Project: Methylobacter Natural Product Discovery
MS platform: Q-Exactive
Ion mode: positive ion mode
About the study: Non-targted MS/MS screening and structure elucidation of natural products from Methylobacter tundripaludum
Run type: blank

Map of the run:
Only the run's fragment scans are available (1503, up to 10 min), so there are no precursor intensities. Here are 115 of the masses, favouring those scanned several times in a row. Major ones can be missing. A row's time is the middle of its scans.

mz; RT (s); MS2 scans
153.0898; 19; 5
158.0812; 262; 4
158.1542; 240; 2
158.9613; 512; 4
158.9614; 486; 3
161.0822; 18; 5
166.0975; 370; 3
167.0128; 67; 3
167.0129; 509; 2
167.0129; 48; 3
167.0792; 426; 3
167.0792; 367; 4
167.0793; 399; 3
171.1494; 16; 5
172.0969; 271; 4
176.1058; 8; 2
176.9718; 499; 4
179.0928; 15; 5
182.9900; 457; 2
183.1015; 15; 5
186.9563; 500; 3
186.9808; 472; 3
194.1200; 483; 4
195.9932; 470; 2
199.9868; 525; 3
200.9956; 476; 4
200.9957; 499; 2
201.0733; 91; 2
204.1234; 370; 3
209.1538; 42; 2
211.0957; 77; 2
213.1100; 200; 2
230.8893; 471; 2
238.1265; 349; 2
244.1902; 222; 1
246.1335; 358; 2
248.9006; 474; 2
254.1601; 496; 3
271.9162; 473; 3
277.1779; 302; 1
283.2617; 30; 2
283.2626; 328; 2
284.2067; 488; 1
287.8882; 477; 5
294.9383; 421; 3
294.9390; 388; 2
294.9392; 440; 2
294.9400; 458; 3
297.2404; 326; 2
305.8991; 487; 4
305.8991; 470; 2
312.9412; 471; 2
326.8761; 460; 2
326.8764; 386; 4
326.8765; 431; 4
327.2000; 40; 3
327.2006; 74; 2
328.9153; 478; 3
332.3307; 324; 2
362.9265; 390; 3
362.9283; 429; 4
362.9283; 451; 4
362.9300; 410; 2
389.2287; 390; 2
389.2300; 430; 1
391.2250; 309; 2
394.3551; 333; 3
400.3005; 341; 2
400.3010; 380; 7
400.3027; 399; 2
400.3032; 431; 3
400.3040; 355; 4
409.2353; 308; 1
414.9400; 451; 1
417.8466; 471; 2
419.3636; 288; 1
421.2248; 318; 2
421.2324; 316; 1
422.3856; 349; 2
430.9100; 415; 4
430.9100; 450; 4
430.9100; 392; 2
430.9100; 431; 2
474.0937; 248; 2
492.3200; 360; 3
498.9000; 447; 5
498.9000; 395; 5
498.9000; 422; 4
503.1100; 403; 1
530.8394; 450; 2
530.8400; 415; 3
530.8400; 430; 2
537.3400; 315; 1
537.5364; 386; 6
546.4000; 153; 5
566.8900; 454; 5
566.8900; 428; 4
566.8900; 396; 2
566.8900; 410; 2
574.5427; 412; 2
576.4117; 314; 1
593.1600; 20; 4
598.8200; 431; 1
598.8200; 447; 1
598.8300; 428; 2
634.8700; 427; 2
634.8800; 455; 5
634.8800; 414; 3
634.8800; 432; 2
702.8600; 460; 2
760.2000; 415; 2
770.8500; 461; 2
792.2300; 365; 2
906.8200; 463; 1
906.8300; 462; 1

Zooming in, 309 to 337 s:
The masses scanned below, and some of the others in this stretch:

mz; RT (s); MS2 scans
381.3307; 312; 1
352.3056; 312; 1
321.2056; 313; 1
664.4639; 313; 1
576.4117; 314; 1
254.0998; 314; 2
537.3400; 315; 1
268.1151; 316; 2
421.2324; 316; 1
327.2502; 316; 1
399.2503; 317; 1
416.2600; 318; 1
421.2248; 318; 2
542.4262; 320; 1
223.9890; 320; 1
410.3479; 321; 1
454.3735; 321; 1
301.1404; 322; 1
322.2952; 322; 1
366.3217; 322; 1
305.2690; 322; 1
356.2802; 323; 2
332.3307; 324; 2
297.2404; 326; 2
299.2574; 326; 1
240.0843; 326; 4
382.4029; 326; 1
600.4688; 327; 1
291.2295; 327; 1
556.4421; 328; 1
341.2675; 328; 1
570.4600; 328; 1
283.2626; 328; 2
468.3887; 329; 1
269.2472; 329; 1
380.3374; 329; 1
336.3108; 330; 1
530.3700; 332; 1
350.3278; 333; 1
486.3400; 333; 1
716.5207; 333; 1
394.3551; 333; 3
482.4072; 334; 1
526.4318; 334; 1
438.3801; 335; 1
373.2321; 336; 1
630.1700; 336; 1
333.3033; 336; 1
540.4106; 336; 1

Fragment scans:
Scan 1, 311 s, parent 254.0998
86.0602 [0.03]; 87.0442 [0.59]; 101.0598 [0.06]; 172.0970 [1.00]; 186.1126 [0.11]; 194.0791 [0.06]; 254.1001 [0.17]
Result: [M+Na]+ of C10H17NO5; best candidate, uncertain: 2-[acetyl(2-acetyloxyethyl)amino]ethyl acetate, CC(=O)OCCN(CCOC(C)=O)C(C)=O. Estimated probability 0.65. Likely class: Carboxylic acids and derivatives.
Structure candidates for C10H17NO5 [M+Na]+, most likely first:
- 2-[acetyl(2-acetyloxyethyl)amino]ethyl acetate, CC(=O)OCCN(CCOC(C)=O)C(C)=O, p=65%
- other, p=35%
Fragment ions:
- 87.0442 = C4H7O2+ (C6H10NNaO3 lost)
- 101.0598 = C5H9O2+ (C5H8NNaO3 lost)
- 172.0970 = C8H14NO3+ (C2H3NaO2 lost)
- 186.1126 = C9H16NO3+ (CHNaO2 lost)
- 194.0791 = C8H13NNaO3+ (C2H4O2 lost)
- 254.1001 = C10H17NNaO5+ precursor

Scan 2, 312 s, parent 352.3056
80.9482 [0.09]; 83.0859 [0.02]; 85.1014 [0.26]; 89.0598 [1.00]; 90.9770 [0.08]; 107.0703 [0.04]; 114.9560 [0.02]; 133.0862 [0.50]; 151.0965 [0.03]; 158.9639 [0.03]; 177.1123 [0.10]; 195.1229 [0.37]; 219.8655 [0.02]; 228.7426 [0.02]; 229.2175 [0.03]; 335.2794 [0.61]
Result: C18H42NO5+; most likely C18H38O5 as [M+NH4]+. No structure assigned. Estimated probability 0.98. Likely class: Organooxygen compounds.
Structure candidates for C18H38O5 [M+NH4]+, most likely first:
- 2-[2-[2-(2-decoxyethoxy)ethoxy]ethoxy]ethanol, CCCCCCCCCCOCCOCCOCCOCCO, p=37%
- 2-[2-[2-[2-(8-methylnonoxy)ethoxy]ethoxy]ethoxy]ethanol, CC(C)CCCCCCCOCCOCCOCCOCCO, p=5%
- other, p=58%
Fragment ions:
- 85.1014 = C6H13+
- 107.0703 = C4H11O3+
- 195.1229 = C8H19O5+ (C10H23N lost)
- 335.2794 = C18H39O5+ (NH3 lost)

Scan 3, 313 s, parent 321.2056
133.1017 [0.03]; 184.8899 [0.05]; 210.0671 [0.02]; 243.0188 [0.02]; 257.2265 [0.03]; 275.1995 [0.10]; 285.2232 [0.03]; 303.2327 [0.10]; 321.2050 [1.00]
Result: Precursor loses CH2O2 to 275.1995. Small ions: 133.1017 C10H13+.

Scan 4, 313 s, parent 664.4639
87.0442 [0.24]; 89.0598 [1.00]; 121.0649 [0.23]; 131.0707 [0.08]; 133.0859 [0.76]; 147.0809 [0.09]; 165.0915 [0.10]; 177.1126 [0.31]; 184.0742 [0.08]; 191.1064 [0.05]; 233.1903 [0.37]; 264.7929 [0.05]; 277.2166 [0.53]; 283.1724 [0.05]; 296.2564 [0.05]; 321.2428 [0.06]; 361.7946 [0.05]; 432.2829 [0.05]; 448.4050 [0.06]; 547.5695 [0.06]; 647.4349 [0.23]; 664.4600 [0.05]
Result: C34H66NO11+; most likely C34H62O11 as [M+NH4]+. No structure assigned. Estimated probability 0.96.
Structure candidates for C34H62O11 [M+NH4]+, most likely first:
- Oxtoxynol-10, CC(C)(C)CC(C)(C)c1ccc(OCCOCCOCCOCCOCCOCCOCCOCCOCCOCCO)cc1, p=48%
- CCCCCCCCc1ccc(OCCOCCOCCOCCOCCOCCOCCOCCOCCOCCO)cc1, p=10%
- other, p=42%
Fragment ions:
- 87.0442 = C4H7O2+
- 89.0598 = C4H9O2+
- 121.0649 = C8H9O+
- 131.0707 = C6H11O3+
- 133.0859 = C6H13O3+
- 147.0809 = C10H11O+
- 165.0915 = C10H13O2+
- 177.1126 = C8H17O4+
- 191.1064 = C12H15O2+
- 233.1903 = C16H25O+
- 277.2166 = C18H29O2+
- 283.1724 = C19H23O2+
- 296.2564 = C18H34NO2+
- 321.2428 = C20H33O3+
- 647.4349 = C34H63O11+ (NH3 lost)
- 664.4600 = C34H66NO11+ precursor

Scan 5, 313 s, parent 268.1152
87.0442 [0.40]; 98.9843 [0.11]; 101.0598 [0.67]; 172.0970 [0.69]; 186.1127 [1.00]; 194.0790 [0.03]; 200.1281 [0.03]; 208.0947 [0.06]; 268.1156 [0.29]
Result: Candidate ion formulas, none certain: C13H18NO5+, score 0.16. Small ions: 87.0442 C4H7O2+.

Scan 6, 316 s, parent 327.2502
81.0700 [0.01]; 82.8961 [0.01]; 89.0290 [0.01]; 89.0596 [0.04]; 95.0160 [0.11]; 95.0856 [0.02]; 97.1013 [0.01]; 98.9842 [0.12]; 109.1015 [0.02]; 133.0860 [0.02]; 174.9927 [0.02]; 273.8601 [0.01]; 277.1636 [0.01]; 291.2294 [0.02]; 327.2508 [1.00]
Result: Tentative composition C17H36NaO4+. This ion alone may not settle the call.

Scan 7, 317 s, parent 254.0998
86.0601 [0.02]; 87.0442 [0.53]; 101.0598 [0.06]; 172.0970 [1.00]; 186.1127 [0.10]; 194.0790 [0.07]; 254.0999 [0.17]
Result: [M+Na]+ of C10H17NO5; best candidate, uncertain: 2-[acetyl(2-acetyloxyethyl)amino]ethyl acetate, CC(=O)OCCN(CCOC(C)=O)C(C)=O. Estimated probability 0.65. Likely class: Carboxylic acids and derivatives.
Structure candidates for C10H17NO5 [M+Na]+, most likely first:
- 2-[acetyl(2-acetyloxyethyl)amino]ethyl acetate, CC(=O)OCCN(CCOC(C)=O)C(C)=O, p=65%
- other, p=35%
Fragment ions:
- 87.0442 = C4H7O2+ (C6H10NNaO3 lost)
- 101.0598 = C5H9O2+ (C5H8NNaO3 lost)
- 172.0970 = C8H14NO3+ (C2H3NaO2 lost)
- 186.1127 = C9H16NO3+ (CHNaO2 lost)
- 194.0790 = C8H13NNaO3+ (C2H4O2 lost)
- 254.0999 = C10H17NNaO5+ precursor

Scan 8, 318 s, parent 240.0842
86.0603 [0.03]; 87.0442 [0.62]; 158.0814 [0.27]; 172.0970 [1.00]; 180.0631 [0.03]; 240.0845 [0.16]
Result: Candidate ion formulas, none certain: C11H14NO5+, score 0.20. Small ions: 87.0442 C4H7O2+.

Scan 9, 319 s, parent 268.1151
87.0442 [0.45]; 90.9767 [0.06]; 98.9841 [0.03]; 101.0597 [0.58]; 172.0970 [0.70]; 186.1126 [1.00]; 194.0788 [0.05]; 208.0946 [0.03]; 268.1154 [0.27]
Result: Candidate ion formulas, none certain: C13H18NO5+, score 0.16. Small ions: 87.0442 C4H7O2+.

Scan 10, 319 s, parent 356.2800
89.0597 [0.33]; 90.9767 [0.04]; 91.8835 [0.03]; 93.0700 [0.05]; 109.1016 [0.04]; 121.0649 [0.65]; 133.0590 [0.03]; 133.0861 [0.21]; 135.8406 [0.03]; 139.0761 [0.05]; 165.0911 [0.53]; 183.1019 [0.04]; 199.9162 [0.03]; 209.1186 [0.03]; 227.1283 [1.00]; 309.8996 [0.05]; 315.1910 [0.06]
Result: [M+NH4]+ of C20H34O4; a weak lead is CC(C)(C)CC(C)(C)c1ccc(OCCOCCOCCO)cc1 or something close to it. Estimated probability 0.52. Likely class: Benzene and substituted derivatives.
Structure candidates for C20H34O4 [M+NH4]+, most likely first:
- CC(C)(C)CC(C)(C)c1ccc(OCCOCCOCCO)cc1, p=37%
- CCCCCC(C)(C)c1ccc(OCCOCCOCCO)cc1, p=6%
- other, p=57%
Fragment ions:
- 93.0700 = C7H9+
- 121.0649 = C8H9O+
- 139.0761 = C8H11O2+
- 165.0911 = C10H13O2+
- 227.1283 = C12H19O4+ (C8H19N lost)

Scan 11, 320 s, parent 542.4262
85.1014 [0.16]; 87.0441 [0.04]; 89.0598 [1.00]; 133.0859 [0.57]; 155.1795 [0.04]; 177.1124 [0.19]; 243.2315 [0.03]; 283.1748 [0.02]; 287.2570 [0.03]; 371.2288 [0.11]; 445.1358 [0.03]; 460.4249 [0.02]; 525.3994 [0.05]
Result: C27H60NO9+; most likely C27H56O9 as [M+NH4]+. No structure assigned. Estimated probability 0.97. Likely class: Organooxygen compounds.
Structure candidates for C27H56O9 [M+NH4]+, most likely first:
- CCCCCCCCCCCOCCOCCOCCOCCOCCOCCOCCOCCO, p=18%
- CCCCCCCCCC(C)OCCOCCOCCOCCOCCOCCOCCOCCO (in silico), p=10%
- CCCCCCCCC(CC)OCCOCCOCCOCCOCCOCCOCCOCCO (in silico), p=4%
- other, p=68%
Fragment ions:
- 85.1014 = C6H13+
- 87.0441 = C4H7O2+
- 89.0598 = C4H9O2+
- 133.0859 = C6H13O3+
- 177.1124 = C8H17O4+
- 371.2288 = C16H35O9+ (C11H25N lost)
- 525.3994 = C27H57O9+ (NH3 lost)

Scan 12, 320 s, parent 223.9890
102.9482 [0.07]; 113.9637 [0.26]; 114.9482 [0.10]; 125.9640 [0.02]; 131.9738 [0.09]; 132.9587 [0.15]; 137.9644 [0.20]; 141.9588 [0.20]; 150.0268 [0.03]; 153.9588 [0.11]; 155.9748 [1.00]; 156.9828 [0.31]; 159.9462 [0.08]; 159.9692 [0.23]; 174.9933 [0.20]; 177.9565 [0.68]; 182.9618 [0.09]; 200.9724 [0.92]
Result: Likely inorganic or metal-containing ion. Estimated probability 0.80.

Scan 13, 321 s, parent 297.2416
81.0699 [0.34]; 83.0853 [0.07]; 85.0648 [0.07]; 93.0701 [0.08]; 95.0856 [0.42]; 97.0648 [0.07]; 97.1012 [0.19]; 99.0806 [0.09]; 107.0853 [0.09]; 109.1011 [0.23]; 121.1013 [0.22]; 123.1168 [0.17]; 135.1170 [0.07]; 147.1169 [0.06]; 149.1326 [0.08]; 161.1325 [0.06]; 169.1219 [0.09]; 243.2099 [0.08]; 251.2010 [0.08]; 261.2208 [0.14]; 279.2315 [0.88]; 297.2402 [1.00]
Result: The ion is C18H33O3+. Estimated probability 1.00.
Fragment ions:
- 81.0699 = C6H9+
- 83.0853 = C6H11+
- 85.0648 = C5H9O+
- 93.0701 = C7H9+
- 95.0856 = C7H11+
- 97.0648 = C6H9O+
- 97.1012 = C7H13+
- 99.0806 = C6H11O+ (C12H22O2 lost)
- 107.0853 = C8H11+ (C10H22O3 lost)
- 109.1011 = C8H13+ (C10H20O3 lost)
- 121.1013 = C9H13+ (C9H20O3 lost)
- 123.1168 = C9H15+ (C9H18O3 lost)
- 135.1170 = C10H15+ (C8H18O3 lost)
- 147.1169 = C11H15+
- 149.1326 = C11H17+ (C7H16O3 lost)
- 161.1325 = C12H17+
- 169.1219 = C10H17O2+ (C8H16O lost)
- 243.2099 = C18H27+ (3 H2O lost)
- 251.2010 = C16H27O2+ (C2H6O lost)
- 261.2208 = C18H29O+ (2 H2O lost)
- 279.2315 = C18H31O2+ (H2O lost)
- 297.2402 = C18H33O3+ precursor

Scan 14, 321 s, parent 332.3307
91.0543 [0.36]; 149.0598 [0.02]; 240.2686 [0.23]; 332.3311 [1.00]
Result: Likely Benzyl-dimethyl-tetradecylammonium, CCCCCCCCCCCCCC[N+](C)(C)Cc1ccccc1 or a close isomer (C23H42N, [M]+). Estimated probability 0.90. Likely class: Benzene and substituted derivatives.
Structure candidates, most likely first:
- Benzyl-dimethyl-tetradecylammonium, CCCCCCCCCCCCCC[N+](C)(C)Cc1ccccc1 as [M]+, p=49%
- Piptamine(antibiotic), CCCCCCCCCCCCCCCN(C)Cc1ccccc1 as [M+H]+, p=5%
- N-benzyl-14-methylpentadecan-1-amine, CC(C)CCCCCCCCCCCCCNCc1ccccc1 as [M+H]+, p=4%
- other, p=42%
Fragment ions:
- 91.0543 = C7H7+
- 240.2686 = C16H34N+ (C7H8 lost)
- 332.3311 = C23H42N+ precursor

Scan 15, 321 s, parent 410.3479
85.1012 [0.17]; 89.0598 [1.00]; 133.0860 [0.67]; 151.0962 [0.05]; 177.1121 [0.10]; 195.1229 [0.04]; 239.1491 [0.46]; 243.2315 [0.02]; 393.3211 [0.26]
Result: [M+NH4]+ of C21H44O6; a weak lead is 2-[2-[2-[2-(2-undecoxyethoxy)ethoxy]ethoxy]ethoxy]ethanol, CCCCCCCCCCCOCCOCCOCCOCCOCCO or something close to it. Estimated probability 0.66. Likely class: Organooxygen compounds.
Fragment ions:
- 85.1012 = C6H13+
- 151.0962 = C6H15O4+
- 195.1229 = C8H19O5+
- 239.1491 = C10H23O6+ (C11H25N lost)
- 393.3211 = C21H45O6+ (NH3 lost)

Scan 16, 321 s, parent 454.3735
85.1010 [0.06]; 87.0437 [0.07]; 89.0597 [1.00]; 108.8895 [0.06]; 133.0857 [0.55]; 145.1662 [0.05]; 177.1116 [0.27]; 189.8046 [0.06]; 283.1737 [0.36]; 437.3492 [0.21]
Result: [M+NH4]+ of C23H48O7; a weak lead is CCCCCCCCCCCOCCOCCOCCOCCOCCOCCO or something close to it. Estimated probability 0.65. Likely class: Organooxygen compounds.
Fragment ions:
- 85.1010 = C6H13+
- 87.0437 = C4H7O2+
- 89.0597 = C4H9O2+
- 133.0857 = C6H13O3+
- 177.1116 = C8H17O4+
- 283.1737 = C12H27O7+ (C11H25N lost)
- 437.3492 = C23H49O7+ (NH3 lost)

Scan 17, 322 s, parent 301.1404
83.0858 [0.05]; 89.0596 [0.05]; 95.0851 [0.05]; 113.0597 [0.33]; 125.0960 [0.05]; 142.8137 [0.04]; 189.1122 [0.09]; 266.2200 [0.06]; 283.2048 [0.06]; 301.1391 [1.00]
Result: Candidate ion formulas, none certain: C11H26O7P+, score 0.14. Small ions: 89.0596 C4H9O2+, 83.0858 C6H11+. Commonly read as 89.0596 (polyethylene glycol unit), though other structures fit.

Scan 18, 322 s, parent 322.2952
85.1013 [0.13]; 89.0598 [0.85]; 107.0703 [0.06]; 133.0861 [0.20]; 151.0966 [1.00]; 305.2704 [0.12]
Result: [M+NH4]+ of C17H36O4; a weak lead is 2-[2-(2-undecoxyethoxy)ethoxy]ethanol, CCCCCCCCCCCOCCOCCOCCO or something close to it. Estimated probability 0.69. Likely class: Organooxygen compounds.
Fragment ions:
- 85.1013 = C6H13+
- 107.0703 = C4H11O3+
- 151.0966 = C6H15O4+ (C11H25N lost)
- 305.2704 = C17H37O4+ (NH3 lost)

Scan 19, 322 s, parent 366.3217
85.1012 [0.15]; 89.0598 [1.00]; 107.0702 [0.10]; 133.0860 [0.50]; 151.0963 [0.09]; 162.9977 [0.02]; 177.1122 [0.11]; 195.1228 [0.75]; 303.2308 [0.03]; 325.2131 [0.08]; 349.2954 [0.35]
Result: C19H44NO5+; most likely C19H40O5 as [M+NH4]+. No structure assigned. Estimated probability 0.99. Likely class: Organooxygen compounds.
Structure candidates for C19H40O5 [M+NH4]+, most likely first:
- 2-[2-[2-(2-undecoxyethoxy)ethoxy]ethoxy]ethanol, CCCCCCCCCCCOCCOCCOCCOCCO, p=49%
- other, p=51%
Fragment ions:
- 85.1012 = C6H13+
- 107.0702 = C4H11O3+
- 151.0963 = C6H15O4+
- 195.1228 = C8H19O5+ (C11H25N lost)
- 349.2954 = C19H41O5+ (NH3 lost)

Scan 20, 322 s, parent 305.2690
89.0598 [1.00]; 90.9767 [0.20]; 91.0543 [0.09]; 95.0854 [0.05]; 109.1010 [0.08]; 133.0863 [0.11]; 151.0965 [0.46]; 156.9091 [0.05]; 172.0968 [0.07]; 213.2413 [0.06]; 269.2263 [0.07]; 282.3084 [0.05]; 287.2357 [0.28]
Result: Appears at about the same time as scan 18, and together they fit one molecule, C17H36O4, as [M+NH4]+ there and [M+H]+ here. [M+H]+ of C17H36O4; a weak lead is 2-[2-(2-undecoxyethoxy)ethoxy]ethanol, CCCCCCCCCCCOCCOCCOCCO or something close to it. Estimated probability 0.58. Likely class: Organooxygen compounds.
Fragment ions:
- 91.0543 = C7H7+
- 95.0854 = C7H11+
- 109.1010 = C8H13+
- 151.0965 = C6H15O4+ (C11H22 lost)

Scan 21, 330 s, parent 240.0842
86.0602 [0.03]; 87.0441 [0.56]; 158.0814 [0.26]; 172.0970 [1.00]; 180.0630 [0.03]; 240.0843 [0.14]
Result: Candidate ion formulas, none certain: C11H14NO5+, score 0.23. Small ions: 87.0441 C4H7O2+.

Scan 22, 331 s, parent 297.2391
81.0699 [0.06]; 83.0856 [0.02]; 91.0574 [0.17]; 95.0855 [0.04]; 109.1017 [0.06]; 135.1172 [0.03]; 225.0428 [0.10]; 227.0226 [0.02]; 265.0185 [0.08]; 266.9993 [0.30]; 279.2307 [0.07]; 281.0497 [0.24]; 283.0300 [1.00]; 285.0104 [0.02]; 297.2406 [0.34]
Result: Tentative composition C18H33O3+. This scan alone may not settle the call. Some main peaks are unassigned, so the spectrum may be mixed.

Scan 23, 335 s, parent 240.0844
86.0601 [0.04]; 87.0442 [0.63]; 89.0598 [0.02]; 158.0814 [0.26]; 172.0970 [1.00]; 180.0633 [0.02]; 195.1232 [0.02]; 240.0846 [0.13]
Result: Candidate ion formulas, none certain: C11H14NO5+, score 0.42; C9H15NNaO5+, score 0.09. Small ions: 87.0442 C4H7O2+.

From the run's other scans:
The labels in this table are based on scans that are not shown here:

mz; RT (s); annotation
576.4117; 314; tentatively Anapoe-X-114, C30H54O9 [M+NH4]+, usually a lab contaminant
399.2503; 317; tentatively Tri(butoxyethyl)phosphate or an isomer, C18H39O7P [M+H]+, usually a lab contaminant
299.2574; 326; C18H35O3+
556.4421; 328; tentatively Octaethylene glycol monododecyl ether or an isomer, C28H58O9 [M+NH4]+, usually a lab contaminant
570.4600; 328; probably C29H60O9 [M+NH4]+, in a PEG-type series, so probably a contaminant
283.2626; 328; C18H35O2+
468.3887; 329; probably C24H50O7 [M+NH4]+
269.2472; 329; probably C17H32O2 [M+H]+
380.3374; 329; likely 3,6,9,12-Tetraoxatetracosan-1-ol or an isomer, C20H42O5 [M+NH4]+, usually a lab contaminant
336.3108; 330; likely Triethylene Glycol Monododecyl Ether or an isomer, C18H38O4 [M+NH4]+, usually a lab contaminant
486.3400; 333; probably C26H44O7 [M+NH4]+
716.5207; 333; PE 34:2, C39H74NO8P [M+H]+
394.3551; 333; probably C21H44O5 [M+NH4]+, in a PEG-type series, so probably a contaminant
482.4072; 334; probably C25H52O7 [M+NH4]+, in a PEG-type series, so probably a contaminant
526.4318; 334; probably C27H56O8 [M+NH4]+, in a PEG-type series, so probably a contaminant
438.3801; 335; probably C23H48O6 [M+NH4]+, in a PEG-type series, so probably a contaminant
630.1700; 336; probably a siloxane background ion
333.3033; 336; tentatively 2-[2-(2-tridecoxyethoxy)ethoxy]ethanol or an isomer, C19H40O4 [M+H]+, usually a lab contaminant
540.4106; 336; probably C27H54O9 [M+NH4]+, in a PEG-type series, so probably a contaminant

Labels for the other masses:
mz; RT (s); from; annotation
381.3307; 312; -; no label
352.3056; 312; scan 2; probably C18H38O5 [M+NH4]+
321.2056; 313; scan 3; no label
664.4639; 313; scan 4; probably C34H62O11 [M+NH4]+
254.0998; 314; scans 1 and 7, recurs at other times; tentatively 2-[acetyl(2-acetyloxyethyl)amino]ethyl acetate, C10H17NO5 [M+Na]+, usually a lab contaminant (perhaps background, or a peak's tail)
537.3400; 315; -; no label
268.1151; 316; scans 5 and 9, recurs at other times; no label (perhaps background, or a peak's tail)
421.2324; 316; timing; probably [M+Na]+ of the molecule that gives 399.2503 (tentatively Tri(butoxyethyl)phosphate or an isomer), usually a lab contaminant
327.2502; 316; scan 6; tentatively C17H36NaO4+
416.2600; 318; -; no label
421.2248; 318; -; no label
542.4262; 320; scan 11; probably C27H56O9 [M+NH4]+
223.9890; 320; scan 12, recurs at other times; probably an inorganic or metal-containing ion (perhaps background, or a peak's tail)
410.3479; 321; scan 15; tentatively 2-[2-[2-[2-(2-undecoxyethoxy)ethoxy]ethoxy]ethoxy]ethanol or an isomer, C21H44O6 [M+NH4]+, usually a lab contaminant
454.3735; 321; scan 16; tentatively CCCCCCCCCCCOCCOCCOCCOCCOCCOCCO or an isomer, C23H48O7 [M+NH4]+, usually a lab contaminant
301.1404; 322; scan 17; no label
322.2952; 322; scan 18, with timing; probably [M+NH4]+ of the molecule that gives 305.2690 (tentatively 2-[2-(2-undecoxyethoxy)ethoxy]ethanol or an isomer), usually a lab contaminant
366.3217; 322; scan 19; probably C19H40O5 [M+NH4]+
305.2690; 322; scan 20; tentatively 2-[2-(2-undecoxyethoxy)ethoxy]ethanol or an isomer, C17H36O4 [M+H]+, usually a lab contaminant
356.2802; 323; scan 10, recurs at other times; tentatively CC(C)(C)CC(C)(C)c1ccc(OCCOCCOCCO)cc1 or an isomer, C20H34O4 [M+NH4]+, usually a lab contaminant (perhaps background, or a peak's tail)
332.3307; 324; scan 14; likely Benzyl-dimethyl-tetradecylammonium or an isomer, C23H42N [M]+, usually a lab contaminant
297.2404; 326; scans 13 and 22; C18H33O3+
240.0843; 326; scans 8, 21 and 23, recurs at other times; no label (perhaps background, or a peak's tail)
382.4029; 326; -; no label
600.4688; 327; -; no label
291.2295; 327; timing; probably [M+Na]+ of the molecule that gives 269.2472 (C17H32O2)
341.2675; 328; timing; probably [M+Na]+ of the molecule that gives 336.3108 (likely Triethylene Glycol Monododecyl Ether or an isomer), usually a lab contaminant
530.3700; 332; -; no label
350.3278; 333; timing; probably [M+NH4]+ of the molecule that gives 333.3033 (tentatively 2-[2-(2-tridecoxyethoxy)ethoxy]ethanol or an isomer), usually a lab contaminant
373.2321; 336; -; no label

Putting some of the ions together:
- At 317 s, 2 masses probably come from one molecule, tentatively Tri(butoxyethyl)phosphate or an isomer (C18H39O7P), usually a lab contaminant: 399.2503 [M+H]+ and 421.2324 [M+Na]+.
- At 322 s, 2 masses probably come from one molecule, tentatively 2-[2-(2-undecoxyethoxy)ethoxy]ethanol or an isomer (C17H36O4), usually a lab contaminant: 305.2690 [M+H]+ and 322.2952 [M+NH4]+.
- At 329 s, 2 masses probably come from one molecule, C17H32O2: 269.2472 [M+H]+ and 291.2295 [M+Na]+.
- At 330 s, 2 masses probably come from one molecule, likely Triethylene Glycol Monododecyl Ether or an isomer (C18H38O4), usually a lab contaminant: 336.3108 [M+NH4]+ and 341.2675 [M+Na]+.
- At 336 s, 2 masses probably come from one molecule, tentatively 2-[2-(2-tridecoxyethoxy)ethoxy]ethanol or an isomer (C19H40O4), usually a lab contaminant: 333.3033 [M+H]+ and 350.3278 [M+NH4]+.